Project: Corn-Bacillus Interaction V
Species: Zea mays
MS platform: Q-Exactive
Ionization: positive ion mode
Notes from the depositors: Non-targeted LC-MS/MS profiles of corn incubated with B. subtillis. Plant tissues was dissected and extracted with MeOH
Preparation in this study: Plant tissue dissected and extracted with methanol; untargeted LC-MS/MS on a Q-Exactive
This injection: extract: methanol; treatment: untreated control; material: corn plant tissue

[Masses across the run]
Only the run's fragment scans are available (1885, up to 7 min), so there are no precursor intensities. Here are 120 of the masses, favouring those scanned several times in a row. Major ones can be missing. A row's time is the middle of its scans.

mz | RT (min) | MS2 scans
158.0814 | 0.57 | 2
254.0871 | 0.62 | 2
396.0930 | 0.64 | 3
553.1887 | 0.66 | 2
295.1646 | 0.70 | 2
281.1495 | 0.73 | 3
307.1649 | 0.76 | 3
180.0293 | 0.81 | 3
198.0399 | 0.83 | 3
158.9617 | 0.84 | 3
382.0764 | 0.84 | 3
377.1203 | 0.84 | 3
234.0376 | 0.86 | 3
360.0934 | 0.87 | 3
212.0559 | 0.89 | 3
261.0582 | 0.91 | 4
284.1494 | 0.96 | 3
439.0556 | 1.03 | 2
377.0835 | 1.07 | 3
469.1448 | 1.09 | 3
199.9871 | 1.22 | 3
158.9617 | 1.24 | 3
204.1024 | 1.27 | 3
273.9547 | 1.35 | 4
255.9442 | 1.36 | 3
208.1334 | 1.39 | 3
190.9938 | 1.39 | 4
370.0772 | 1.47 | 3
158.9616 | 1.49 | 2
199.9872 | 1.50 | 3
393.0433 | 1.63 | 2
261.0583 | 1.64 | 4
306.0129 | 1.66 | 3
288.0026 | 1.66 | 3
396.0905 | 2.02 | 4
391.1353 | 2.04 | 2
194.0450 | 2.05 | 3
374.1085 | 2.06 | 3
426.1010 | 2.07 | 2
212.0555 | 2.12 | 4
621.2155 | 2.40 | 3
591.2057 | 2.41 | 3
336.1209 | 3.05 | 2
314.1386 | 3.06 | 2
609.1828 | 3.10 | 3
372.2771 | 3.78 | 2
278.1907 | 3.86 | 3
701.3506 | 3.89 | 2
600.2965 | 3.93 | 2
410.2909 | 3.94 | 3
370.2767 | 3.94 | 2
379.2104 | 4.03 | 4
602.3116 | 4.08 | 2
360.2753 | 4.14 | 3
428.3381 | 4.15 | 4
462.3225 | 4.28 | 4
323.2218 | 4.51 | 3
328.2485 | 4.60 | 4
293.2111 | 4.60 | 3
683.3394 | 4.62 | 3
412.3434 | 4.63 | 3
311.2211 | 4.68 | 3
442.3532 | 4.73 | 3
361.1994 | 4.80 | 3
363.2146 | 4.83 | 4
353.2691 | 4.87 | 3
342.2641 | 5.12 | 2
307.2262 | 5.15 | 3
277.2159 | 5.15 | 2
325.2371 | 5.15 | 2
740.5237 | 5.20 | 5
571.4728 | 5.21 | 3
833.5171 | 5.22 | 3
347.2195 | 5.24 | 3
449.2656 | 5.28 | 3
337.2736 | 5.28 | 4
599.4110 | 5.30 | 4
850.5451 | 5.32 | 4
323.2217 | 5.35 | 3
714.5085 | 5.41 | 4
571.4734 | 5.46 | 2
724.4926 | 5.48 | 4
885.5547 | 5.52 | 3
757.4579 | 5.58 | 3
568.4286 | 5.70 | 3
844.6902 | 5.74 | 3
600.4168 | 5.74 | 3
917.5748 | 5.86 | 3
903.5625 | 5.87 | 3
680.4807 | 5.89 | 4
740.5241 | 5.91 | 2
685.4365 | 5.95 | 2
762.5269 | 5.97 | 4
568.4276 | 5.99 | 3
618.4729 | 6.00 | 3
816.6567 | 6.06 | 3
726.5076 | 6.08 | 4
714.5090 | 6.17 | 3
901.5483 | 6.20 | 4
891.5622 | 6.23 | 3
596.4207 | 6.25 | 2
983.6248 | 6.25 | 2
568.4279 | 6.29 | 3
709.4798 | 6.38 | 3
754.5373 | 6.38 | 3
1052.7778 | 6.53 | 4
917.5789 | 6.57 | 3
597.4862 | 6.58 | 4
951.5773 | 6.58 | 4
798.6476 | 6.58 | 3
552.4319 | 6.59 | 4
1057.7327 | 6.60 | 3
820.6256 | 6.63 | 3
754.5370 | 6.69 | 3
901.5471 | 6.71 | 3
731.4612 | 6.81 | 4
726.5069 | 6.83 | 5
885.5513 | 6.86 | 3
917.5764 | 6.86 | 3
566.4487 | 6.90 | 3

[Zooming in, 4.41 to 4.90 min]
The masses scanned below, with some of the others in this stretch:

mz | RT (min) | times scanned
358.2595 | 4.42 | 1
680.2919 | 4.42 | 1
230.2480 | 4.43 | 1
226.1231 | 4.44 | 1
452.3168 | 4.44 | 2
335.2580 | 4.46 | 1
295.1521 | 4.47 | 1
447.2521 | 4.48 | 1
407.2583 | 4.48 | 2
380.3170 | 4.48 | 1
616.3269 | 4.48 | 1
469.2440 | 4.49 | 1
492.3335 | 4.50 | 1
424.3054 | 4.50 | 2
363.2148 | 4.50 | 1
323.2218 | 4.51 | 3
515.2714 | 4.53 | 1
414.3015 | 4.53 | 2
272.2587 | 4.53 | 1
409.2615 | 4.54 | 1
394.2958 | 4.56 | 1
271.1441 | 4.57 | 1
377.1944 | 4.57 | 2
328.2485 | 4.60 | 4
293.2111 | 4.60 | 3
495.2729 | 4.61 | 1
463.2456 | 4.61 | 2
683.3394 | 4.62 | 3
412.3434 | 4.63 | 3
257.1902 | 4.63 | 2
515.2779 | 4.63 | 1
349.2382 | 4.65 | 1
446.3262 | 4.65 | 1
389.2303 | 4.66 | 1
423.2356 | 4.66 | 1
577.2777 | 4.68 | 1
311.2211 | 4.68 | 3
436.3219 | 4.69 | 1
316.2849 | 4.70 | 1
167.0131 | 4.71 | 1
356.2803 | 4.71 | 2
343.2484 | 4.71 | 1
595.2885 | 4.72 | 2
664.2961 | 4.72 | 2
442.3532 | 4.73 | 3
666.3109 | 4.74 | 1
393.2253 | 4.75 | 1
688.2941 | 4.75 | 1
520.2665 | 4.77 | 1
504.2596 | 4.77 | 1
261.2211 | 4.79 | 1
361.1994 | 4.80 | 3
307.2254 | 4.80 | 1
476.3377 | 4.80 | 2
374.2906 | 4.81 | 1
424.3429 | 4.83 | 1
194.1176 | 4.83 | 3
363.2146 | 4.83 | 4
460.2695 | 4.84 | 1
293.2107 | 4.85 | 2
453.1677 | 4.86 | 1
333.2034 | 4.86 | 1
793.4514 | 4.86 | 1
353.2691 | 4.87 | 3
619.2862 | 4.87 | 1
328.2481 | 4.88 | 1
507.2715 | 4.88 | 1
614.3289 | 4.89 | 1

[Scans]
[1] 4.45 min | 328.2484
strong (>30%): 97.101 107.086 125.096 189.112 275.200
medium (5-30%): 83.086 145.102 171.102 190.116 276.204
C18H34NO4+; most likely C18H30O4 as [M+NH4]+. No structure assigned. Estimated probability 0.95.
Peak assignments: 83.086 C6H11+; 97.101 C7H13+; 107.086 C8H11+; 125.096 C8H13O+; 145.102 C11H13+; 171.102 C9H15O3+; 189.112 C9H17O4+; 275.200 C18H27O2+ (2 H2O + NH3 lost)

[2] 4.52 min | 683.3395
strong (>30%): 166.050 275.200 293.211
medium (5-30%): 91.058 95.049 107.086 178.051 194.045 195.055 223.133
By mass alone: 107.086 C8H11+.

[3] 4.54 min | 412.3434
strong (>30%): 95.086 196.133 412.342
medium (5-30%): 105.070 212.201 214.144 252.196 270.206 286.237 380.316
Tentative composition C24H46NO4+. Estimated probability 0.77.
Peak assignments: 95.086 C7H11+; 105.070 C8H9+; 196.133 C11H18NO2+; 212.201 C13H26NO+; 214.144 C11H20NO3+; 252.196 C15H26NO2+; 270.206 C15H28NO3+; 286.237 C16H32NO3+; 380.316 C23H42NO3+ (CH4O lost); 412.342 C24H46NO4+ (precursor)

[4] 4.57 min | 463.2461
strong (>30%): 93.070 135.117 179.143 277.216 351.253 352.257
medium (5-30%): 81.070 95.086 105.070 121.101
Ranked ion formulas (unconfirmed): C22H40O8P+ 0.51. Top candidate: [M+H]+ of C22H39O8P. Under C22H40O8P+: assigned ions: 351.253 C21H35O4+, 277.216 C18H29O2+, 179.143 C12H19O+, 135.117 C10H15+, 121.101 C9H13+, 105.070 C8H9+, 95.086 C7H11+, 93.070 C7H9+, 81.070 C6H9+.

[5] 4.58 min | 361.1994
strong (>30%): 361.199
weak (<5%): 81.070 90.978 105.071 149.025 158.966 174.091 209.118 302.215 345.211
Tentative composition C19H30NaO5+. Another ion of the same compound would help confirm this.

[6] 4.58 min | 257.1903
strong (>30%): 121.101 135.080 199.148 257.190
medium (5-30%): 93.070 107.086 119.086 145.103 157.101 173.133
Ion formula C18H25O+; adduct and structure open. Estimated probability 1.00.
Peak assignments: 93.070 C7H9+; 107.086 C8H11+; 119.086 C9H11+; 121.101 C9H13+; 135.080 C9H11O+; 157.101 C12H13+; 173.133 C13H17+ (C5H8O lost); 199.148 C15H19+ (C3H6O lost); 257.190 C18H25O+ (precursor)

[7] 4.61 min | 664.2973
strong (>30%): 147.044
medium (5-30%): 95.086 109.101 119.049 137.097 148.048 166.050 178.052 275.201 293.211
By mass alone: 137.097 C9H13O+, 109.101 C8H13+, 95.086 C7H11+.

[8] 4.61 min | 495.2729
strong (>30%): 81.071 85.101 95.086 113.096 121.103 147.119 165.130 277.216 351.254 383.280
By mass alone: 95.086 C7H11+, 85.101 C6H13+, 81.071 C6H9+.

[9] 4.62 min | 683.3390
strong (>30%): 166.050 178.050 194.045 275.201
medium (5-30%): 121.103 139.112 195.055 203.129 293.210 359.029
Not annotated.

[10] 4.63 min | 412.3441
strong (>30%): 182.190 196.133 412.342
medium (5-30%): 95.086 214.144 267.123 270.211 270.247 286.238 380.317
Ion formula C24H46NO4+; adduct and structure open. A better scan would help confirm this. Estimated probability 0.93.
Peak assignments: 95.086 C7H11+; 182.190 C12H24N+; 196.133 C11H18NO2+; 214.144 C11H20NO3+; 286.238 C16H32NO3+; 380.317 C23H42NO3+ (CH4O lost); 412.342 C24H46NO4+ (precursor)

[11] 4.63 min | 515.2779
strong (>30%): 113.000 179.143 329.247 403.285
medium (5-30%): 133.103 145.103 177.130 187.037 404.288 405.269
Not annotated.

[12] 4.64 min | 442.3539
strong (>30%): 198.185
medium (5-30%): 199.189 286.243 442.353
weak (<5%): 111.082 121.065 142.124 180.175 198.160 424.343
Tentative composition C25H48NO5+. Estimated probability 0.79.
Peak assignments: 121.065 C8H9O+; 180.175 C12H22N+; 198.185 C12H24NO+; 424.343 C25H46NO4+ (H2O lost); 442.353 C25H48NO5+ (precursor)

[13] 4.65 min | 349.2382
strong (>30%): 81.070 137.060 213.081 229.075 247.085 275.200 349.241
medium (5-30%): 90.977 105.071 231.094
Ion formula C21H33O4+; adduct and structure open. A better scan would help confirm this.

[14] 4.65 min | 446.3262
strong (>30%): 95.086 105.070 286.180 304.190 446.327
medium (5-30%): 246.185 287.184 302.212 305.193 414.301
Tentative composition C27H44NO4+. Estimated probability 0.81.
Peak assignments: 95.086 C7H11+; 105.070 C8H9+; 246.185 C16H24NO+; 286.180 C18H24NO2+; 302.212 C19H28NO2+; 304.190 C18H26NO3+; 414.301 C26H40NO3+ (CH4O lost); 446.327 C27H44NO4+ (precursor)

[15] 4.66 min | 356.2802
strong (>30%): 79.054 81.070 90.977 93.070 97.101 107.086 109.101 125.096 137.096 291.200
Tentative composition C20H38NO4+. Estimated probability 0.87.
Peak assignments: 79.054 C6H7+; 81.070 C6H9+; 93.070 C7H9+; 97.101 C7H13+; 107.086 C8H11+; 109.101 C8H13+; 125.096 C8H13O+; 137.096 C9H13O+

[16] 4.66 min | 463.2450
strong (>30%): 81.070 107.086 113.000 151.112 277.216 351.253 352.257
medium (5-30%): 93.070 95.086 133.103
By mass alone: 107.086 C8H11+, 95.086 C7H11+, 93.070 C7H9+, 81.070 C6H9+.

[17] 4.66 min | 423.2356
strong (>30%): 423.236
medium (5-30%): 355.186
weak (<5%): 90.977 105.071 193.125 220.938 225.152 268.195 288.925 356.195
By mass alone: 105.071 C8H9+.

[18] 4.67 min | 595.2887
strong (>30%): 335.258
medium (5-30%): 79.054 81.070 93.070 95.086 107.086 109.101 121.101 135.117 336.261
Probably LPI 18:3, C27H47O12P, as [M+H]+. Estimated probability 0.72.
Peak assignments: 79.054 C6H7+; 81.070 C6H9+; 93.070 C7H9+; 95.086 C7H11+; 107.086 C8H11+; 109.101 C8H13+; 121.101 C9H13+; 135.117 C10H15+; 335.258 C21H35O3+

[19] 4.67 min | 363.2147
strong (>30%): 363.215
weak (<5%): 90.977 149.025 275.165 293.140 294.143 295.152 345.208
C19H32NaO5+; most likely C19H32O5 as [M+Na]+. No structure assigned. A better scan would help confirm this. Estimated probability 0.70.
Peak assignments: 275.165 C17H23O3+; 295.152 C14H24NaO5+ (C5H8 lost); 363.215 C19H32NaO5+ (precursor)

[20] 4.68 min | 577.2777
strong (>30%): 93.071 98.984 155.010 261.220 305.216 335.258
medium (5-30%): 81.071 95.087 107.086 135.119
Tentative composition C27H46O11P+. Estimated probability 0.78.
Peak assignments: 81.071 C6H9+; 93.071 C7H9+; 95.087 C7H11+; 98.984 H4O4P+; 107.086 C8H11+; 155.010 C3H8O5P+; 261.220 C18H29O+; 335.258 C21H35O3+

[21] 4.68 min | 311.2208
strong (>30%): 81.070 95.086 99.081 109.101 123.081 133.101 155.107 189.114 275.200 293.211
Ion formula C18H31O4+; adduct and structure open. Estimated probability 1.00.
Peak assignments: 81.070 C6H9+; 95.086 C7H11+; 99.081 C6H11O+; 109.101 C8H13+; 123.081 C8H11O+; 133.101 C10H13+; 155.107 C9H15O2+; 275.200 C18H27O2+ (2 H2O lost); 293.211 C18H29O3+ (H2O lost)

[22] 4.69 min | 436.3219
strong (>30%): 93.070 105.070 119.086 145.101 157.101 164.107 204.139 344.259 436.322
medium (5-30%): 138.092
Ranked ion formulas (unconfirmed): C29H42NO2+ 0.90. Under C29H42NO2+: assigned ions: 344.259 C22H34NO2+, 204.139 C13H18NO+, 164.107 C10H14NO+, 157.101 C12H13+, 145.101 C11H13+, 138.092 C8H12NO+, 119.086 C9H11+, 105.070 C8H9+, 93.070 C7H9+.

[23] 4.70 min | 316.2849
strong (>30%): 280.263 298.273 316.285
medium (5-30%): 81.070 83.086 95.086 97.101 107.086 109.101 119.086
C18H38NO3+; most likely C18H37NO3 as [M+H]+. No structure assigned. Estimated probability 0.91.
Peak assignments: 81.070 C6H9+; 83.086 C6H11+; 95.086 C7H11+; 97.101 C7H13+; 107.086 C8H11+; 109.101 C8H13+; 119.086 C9H11+; 280.263 C18H34NO+ (2 H2O lost); 298.273 C18H36NO2+ (H2O lost); 316.285 C18H38NO3+ (precursor)

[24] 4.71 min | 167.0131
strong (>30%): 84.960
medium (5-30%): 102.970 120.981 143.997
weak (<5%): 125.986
Likely inorganic or metal-containing ion. Estimated probability 0.80.

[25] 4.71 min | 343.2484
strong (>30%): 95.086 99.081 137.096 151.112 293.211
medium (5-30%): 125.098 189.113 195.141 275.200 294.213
C19H35O5+; most likely C19H34O5 as [M+H]+. No structure assigned. Estimated probability 0.96. Class: Fatty Acyls.
Peak assignments: 95.086 C7H11+; 99.081 C6H11O+; 137.096 C9H13O+; 151.112 C10H15O+; 189.113 C9H17O4+; 275.200 C18H27O2+; 293.211 C18H29O3+

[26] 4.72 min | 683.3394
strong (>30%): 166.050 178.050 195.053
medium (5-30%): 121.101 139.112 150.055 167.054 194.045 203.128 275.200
By mass alone: 121.101 C9H13+.

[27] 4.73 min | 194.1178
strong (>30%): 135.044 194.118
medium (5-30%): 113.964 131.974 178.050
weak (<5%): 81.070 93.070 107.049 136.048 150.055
Tentative composition C11H16NO2+. Estimated probability 0.79.
Peak assignments: 81.070 C6H9+; 93.070 C7H9+; 107.049 C7H7O+ (C4H9NO lost); 135.044 C8H7O2+ (C3H9N lost); 150.055 C8H8NO2+ (C3H8 lost); 194.118 C11H16NO2+ (precursor)

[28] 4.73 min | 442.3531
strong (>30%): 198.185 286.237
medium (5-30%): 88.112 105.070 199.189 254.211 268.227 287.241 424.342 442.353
Tentative composition C25H48NO5+. Estimated probability 0.69.
Peak assignments: 88.112 C5H14N+; 105.070 C8H9+; 198.185 C12H24NO+; 254.211 C15H28NO2+; 268.227 C16H30NO2+; 286.237 C16H32NO3+; 424.342 C25H46NO4+ (H2O lost); 442.353 C25H48NO5+ (precursor)

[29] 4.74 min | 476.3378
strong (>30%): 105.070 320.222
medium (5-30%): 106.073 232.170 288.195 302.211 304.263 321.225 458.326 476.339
Tentative composition C28H46NO5+. A better scan would help confirm this. Estimated probability 0.89.
Peak assignments: 105.070 C8H9+; 232.170 C15H22NO+; 288.195 C18H26NO2+; 302.211 C19H28NO2+; 304.263 C20H34NO+; 320.222 C19H30NO3+; 458.326 C28H44NO4+ (H2O lost); 476.339 C28H46NO5+ (precursor)

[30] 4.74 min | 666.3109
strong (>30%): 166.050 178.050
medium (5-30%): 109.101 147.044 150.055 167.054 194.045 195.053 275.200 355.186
By mass alone: 109.101 C8H13+.

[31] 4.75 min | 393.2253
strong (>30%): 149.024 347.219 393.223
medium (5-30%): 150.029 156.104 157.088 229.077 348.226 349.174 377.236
Tentative composition C20H34NaO6+. Estimated probability 0.50.
Structure candidates for C20H34O6 [M+Na]+, most likely first: 0.22 TXB2, CCCCCC(O)C=CC1OC(O)CC(O)C1CC=CCCCC(=O)O; 0.78 not listed
Peak assignments: 149.024 C8H5O3+; 347.219 C19H32NaO4+ (CH2O2 lost); 393.223 C20H34NaO6+ (precursor)

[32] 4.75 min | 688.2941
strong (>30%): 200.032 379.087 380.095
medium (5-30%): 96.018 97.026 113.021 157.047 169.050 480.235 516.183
Ranked ion formulas (unconfirmed): C33H47NNaO13+ 0.09.

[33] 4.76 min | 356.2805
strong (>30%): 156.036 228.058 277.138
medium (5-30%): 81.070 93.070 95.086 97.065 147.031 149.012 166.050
Tentative composition C20H38NO4+. A better scan would help confirm this. Much of the strong signal is not assigned to this ion.

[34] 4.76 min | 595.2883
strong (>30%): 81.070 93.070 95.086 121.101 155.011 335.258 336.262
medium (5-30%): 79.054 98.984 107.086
A weak lead: LPI 18:3, C27H47O12P, [M+H]+. Estimated probability 0.61.
Peak assignments: 79.054 C6H7+; 81.070 C6H9+; 93.070 C7H9+; 95.086 C7H11+; 98.984 H4O4P+; 107.086 C8H11+; 121.101 C9H13+; 155.011 C3H8O5P+; 335.258 C21H35O3+

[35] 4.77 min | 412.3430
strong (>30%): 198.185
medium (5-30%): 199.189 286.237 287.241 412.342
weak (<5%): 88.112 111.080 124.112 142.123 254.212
Ion formula C24H46NO4+; adduct and structure open. Estimated probability 0.96.
Peak assignments: 88.112 C5H14N+; 111.080 C7H11O+; 198.185 C12H24NO+; 254.212 C15H28NO2+; 286.237 C16H32NO3+; 412.342 C24H46NO4+ (precursor)

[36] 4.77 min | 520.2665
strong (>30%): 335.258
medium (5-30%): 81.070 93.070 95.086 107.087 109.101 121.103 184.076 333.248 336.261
C24H43NO9P+; most likely C24H42NO9P as [M+H]+. No structure assigned. Estimated probability 0.98. Class: Glycerophospholipids.
Peak assignments: 81.070 C6H9+; 93.070 C7H9+; 95.086 C7H11+; 107.087 C8H11+; 109.101 C8H13+; 184.076 C12H10NO+; 335.258 C21H35O3+

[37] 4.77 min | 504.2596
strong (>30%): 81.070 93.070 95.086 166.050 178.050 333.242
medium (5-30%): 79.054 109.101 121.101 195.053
Tentative composition C27H38NO8+. Estimated probability 0.58.
Peak assignments: 79.054 C6H7+; 81.070 C6H9+; 93.070 C7H9+; 95.086 C7H11+; 109.101 C8H13+; 121.101 C9H13+; 166.050 C8H8NO3+; 178.050 C9H8NO3+; 195.053 C9H9NO4+•; 333.242 C21H33O3+

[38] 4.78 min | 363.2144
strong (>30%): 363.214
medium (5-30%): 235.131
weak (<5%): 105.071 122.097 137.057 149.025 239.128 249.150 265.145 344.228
C19H32NaO5+; most likely C19H32O5 as [M+Na]+. No structure assigned. Estimated probability 0.85.
Peak assignments: 137.057 C6H10NaO2+; 235.131 C12H20NaO3+; 239.128 C13H19O4+; 249.150 C15H21O3+; 265.145 C15H21O4+; 363.214 C19H32NaO5+ (precursor)

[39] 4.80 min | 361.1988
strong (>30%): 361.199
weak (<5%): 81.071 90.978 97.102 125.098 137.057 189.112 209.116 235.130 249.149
Tentative composition C19H30NaO5+. Estimated probability 0.75.
Structure candidates for C19H30O5 [M+Na]+, most likely first: 0.22 idebenone, COC1=C(OC)C(=O)C(CCCCCCCCCCO)=C(C)C1=O; 0.07 Dodecyl gallate, CCCCCCCCCCCCOC(=O)c1cc(O)c(O)c(O)c1; 0.71 not listed
Peak assignments: 81.071 C6H9+; 97.102 C7H13+; 137.057 C6H10NaO2+; 189.112 C9H17O4+; 209.116 C10H18NaO3+; 235.130 C12H20NaO3+; 249.149 C15H21O3+; 361.199 C19H30NaO5+ (precursor)

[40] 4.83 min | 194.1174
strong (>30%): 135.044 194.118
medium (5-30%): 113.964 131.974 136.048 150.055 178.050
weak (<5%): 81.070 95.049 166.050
C11H16NO2+; most likely C11H15NO2 as [M+H]+. No structure assigned. Estimated probability 0.73.
Peak assignments: 81.070 C6H9+; 95.049 C6H7O+ (C5H9NO lost); 135.044 C8H7O2+ (C3H9N lost); 150.055 C8H8NO2+ (C3H8 lost); 194.118 C11H16NO2+ (precursor)

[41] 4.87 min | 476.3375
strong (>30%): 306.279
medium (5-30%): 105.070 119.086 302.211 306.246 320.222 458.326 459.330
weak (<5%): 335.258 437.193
Ion formula C28H46NO5+; adduct and structure open. Estimated probability 0.95.
Peak assignments: 105.070 C8H9+; 119.086 C9H11+; 302.211 C19H28NO2+; 306.279 C20H36NO+; 320.222 C19H30NO3+; 458.326 C28H44NO4+ (H2O lost)

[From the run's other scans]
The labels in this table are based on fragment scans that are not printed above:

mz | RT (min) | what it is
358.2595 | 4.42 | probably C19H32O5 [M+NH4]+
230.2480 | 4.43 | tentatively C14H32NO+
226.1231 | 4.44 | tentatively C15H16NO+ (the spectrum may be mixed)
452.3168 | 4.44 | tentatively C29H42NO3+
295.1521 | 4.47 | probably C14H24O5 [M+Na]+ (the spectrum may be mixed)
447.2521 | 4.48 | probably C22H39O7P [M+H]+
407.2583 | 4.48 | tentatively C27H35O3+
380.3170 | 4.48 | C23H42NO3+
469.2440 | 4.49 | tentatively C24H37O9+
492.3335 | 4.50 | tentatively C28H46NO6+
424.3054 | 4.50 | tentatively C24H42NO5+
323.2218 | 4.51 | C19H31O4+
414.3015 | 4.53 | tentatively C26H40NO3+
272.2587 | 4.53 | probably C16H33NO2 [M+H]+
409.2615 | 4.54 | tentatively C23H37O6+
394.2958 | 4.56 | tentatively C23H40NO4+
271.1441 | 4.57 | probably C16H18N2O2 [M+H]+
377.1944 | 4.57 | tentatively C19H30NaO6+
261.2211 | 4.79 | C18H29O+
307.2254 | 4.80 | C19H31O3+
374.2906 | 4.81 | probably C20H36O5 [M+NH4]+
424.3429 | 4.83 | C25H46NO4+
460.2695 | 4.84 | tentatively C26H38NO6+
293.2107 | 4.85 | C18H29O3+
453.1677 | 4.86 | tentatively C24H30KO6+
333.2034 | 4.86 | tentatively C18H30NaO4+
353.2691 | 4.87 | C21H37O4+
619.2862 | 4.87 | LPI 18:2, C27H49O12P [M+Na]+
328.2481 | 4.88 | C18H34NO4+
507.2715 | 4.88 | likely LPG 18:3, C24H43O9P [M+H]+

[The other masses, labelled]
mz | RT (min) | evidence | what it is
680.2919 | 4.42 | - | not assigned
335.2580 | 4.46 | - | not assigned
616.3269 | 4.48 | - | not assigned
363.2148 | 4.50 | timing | probably [M+Na]+ of the molecule that gives 358.2595 (C19H32O5)
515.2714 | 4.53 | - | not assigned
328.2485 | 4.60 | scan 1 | probably C18H30O4 [M+NH4]+
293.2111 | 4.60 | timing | probably [M+H-H2O]+ of the molecule that gives 328.2485 (C18H30O4)
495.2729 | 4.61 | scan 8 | not assigned
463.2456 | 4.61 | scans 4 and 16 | not assigned
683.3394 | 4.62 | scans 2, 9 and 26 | not assigned
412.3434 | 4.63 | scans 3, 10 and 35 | tentatively C24H46NO4+
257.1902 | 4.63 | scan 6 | C18H25O+
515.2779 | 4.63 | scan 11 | not assigned
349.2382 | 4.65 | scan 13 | probably C21H33O4+
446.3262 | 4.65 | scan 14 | tentatively C27H44NO4+
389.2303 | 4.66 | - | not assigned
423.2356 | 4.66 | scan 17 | not assigned
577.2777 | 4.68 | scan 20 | tentatively C27H46O11P+
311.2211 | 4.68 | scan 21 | C18H31O4+
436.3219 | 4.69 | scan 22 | not assigned
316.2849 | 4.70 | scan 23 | probably C18H37NO3 [M+H]+
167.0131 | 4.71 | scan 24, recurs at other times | probably an inorganic or metal-containing ion (perhaps background, or a peak's tail)
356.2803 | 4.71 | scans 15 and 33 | tentatively C20H38NO4+
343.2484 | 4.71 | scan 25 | probably C19H34O5 [M+H]+
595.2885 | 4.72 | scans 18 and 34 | likely LPI 18:3, C27H47O12P [M+H]+
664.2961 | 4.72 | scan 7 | not assigned
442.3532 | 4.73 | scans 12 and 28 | tentatively C25H48NO5+
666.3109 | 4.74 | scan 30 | not assigned
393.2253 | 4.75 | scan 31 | tentatively C20H34NaO6+
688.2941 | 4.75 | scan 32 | not assigned
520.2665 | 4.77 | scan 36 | probably C24H42NO9P [M+H]+
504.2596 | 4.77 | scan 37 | tentatively C27H38NO8+
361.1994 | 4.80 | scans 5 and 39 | tentatively C19H30NaO5+
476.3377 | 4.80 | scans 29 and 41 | tentatively C28H46NO5+
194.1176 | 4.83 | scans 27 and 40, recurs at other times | probably C11H15NO2 [M+H]+ (perhaps background, or a peak's tail)
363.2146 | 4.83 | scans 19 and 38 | probably C19H32O5 [M+Na]+
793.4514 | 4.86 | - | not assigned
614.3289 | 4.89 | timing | probably [M+NH4]+ of the molecule that gives 619.2862 (LPI 18:2)

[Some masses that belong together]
- At 4.42 min, 2 masses probably come from one molecule, C19H32O5: 358.2595 [M+NH4]+ and 363.2148 [M+Na]+.
- At 4.60 min, 2 masses probably come from one molecule, C18H30O4: 328.2485 [M+NH4]+ and 293.2111 [M+H-H2O]+.
- At 4.87 min, 2 masses probably come from one molecule, LPI 18:2 (C27H49O12P): 619.2862 [M+Na]+ and 614.3289 [M+NH4]+.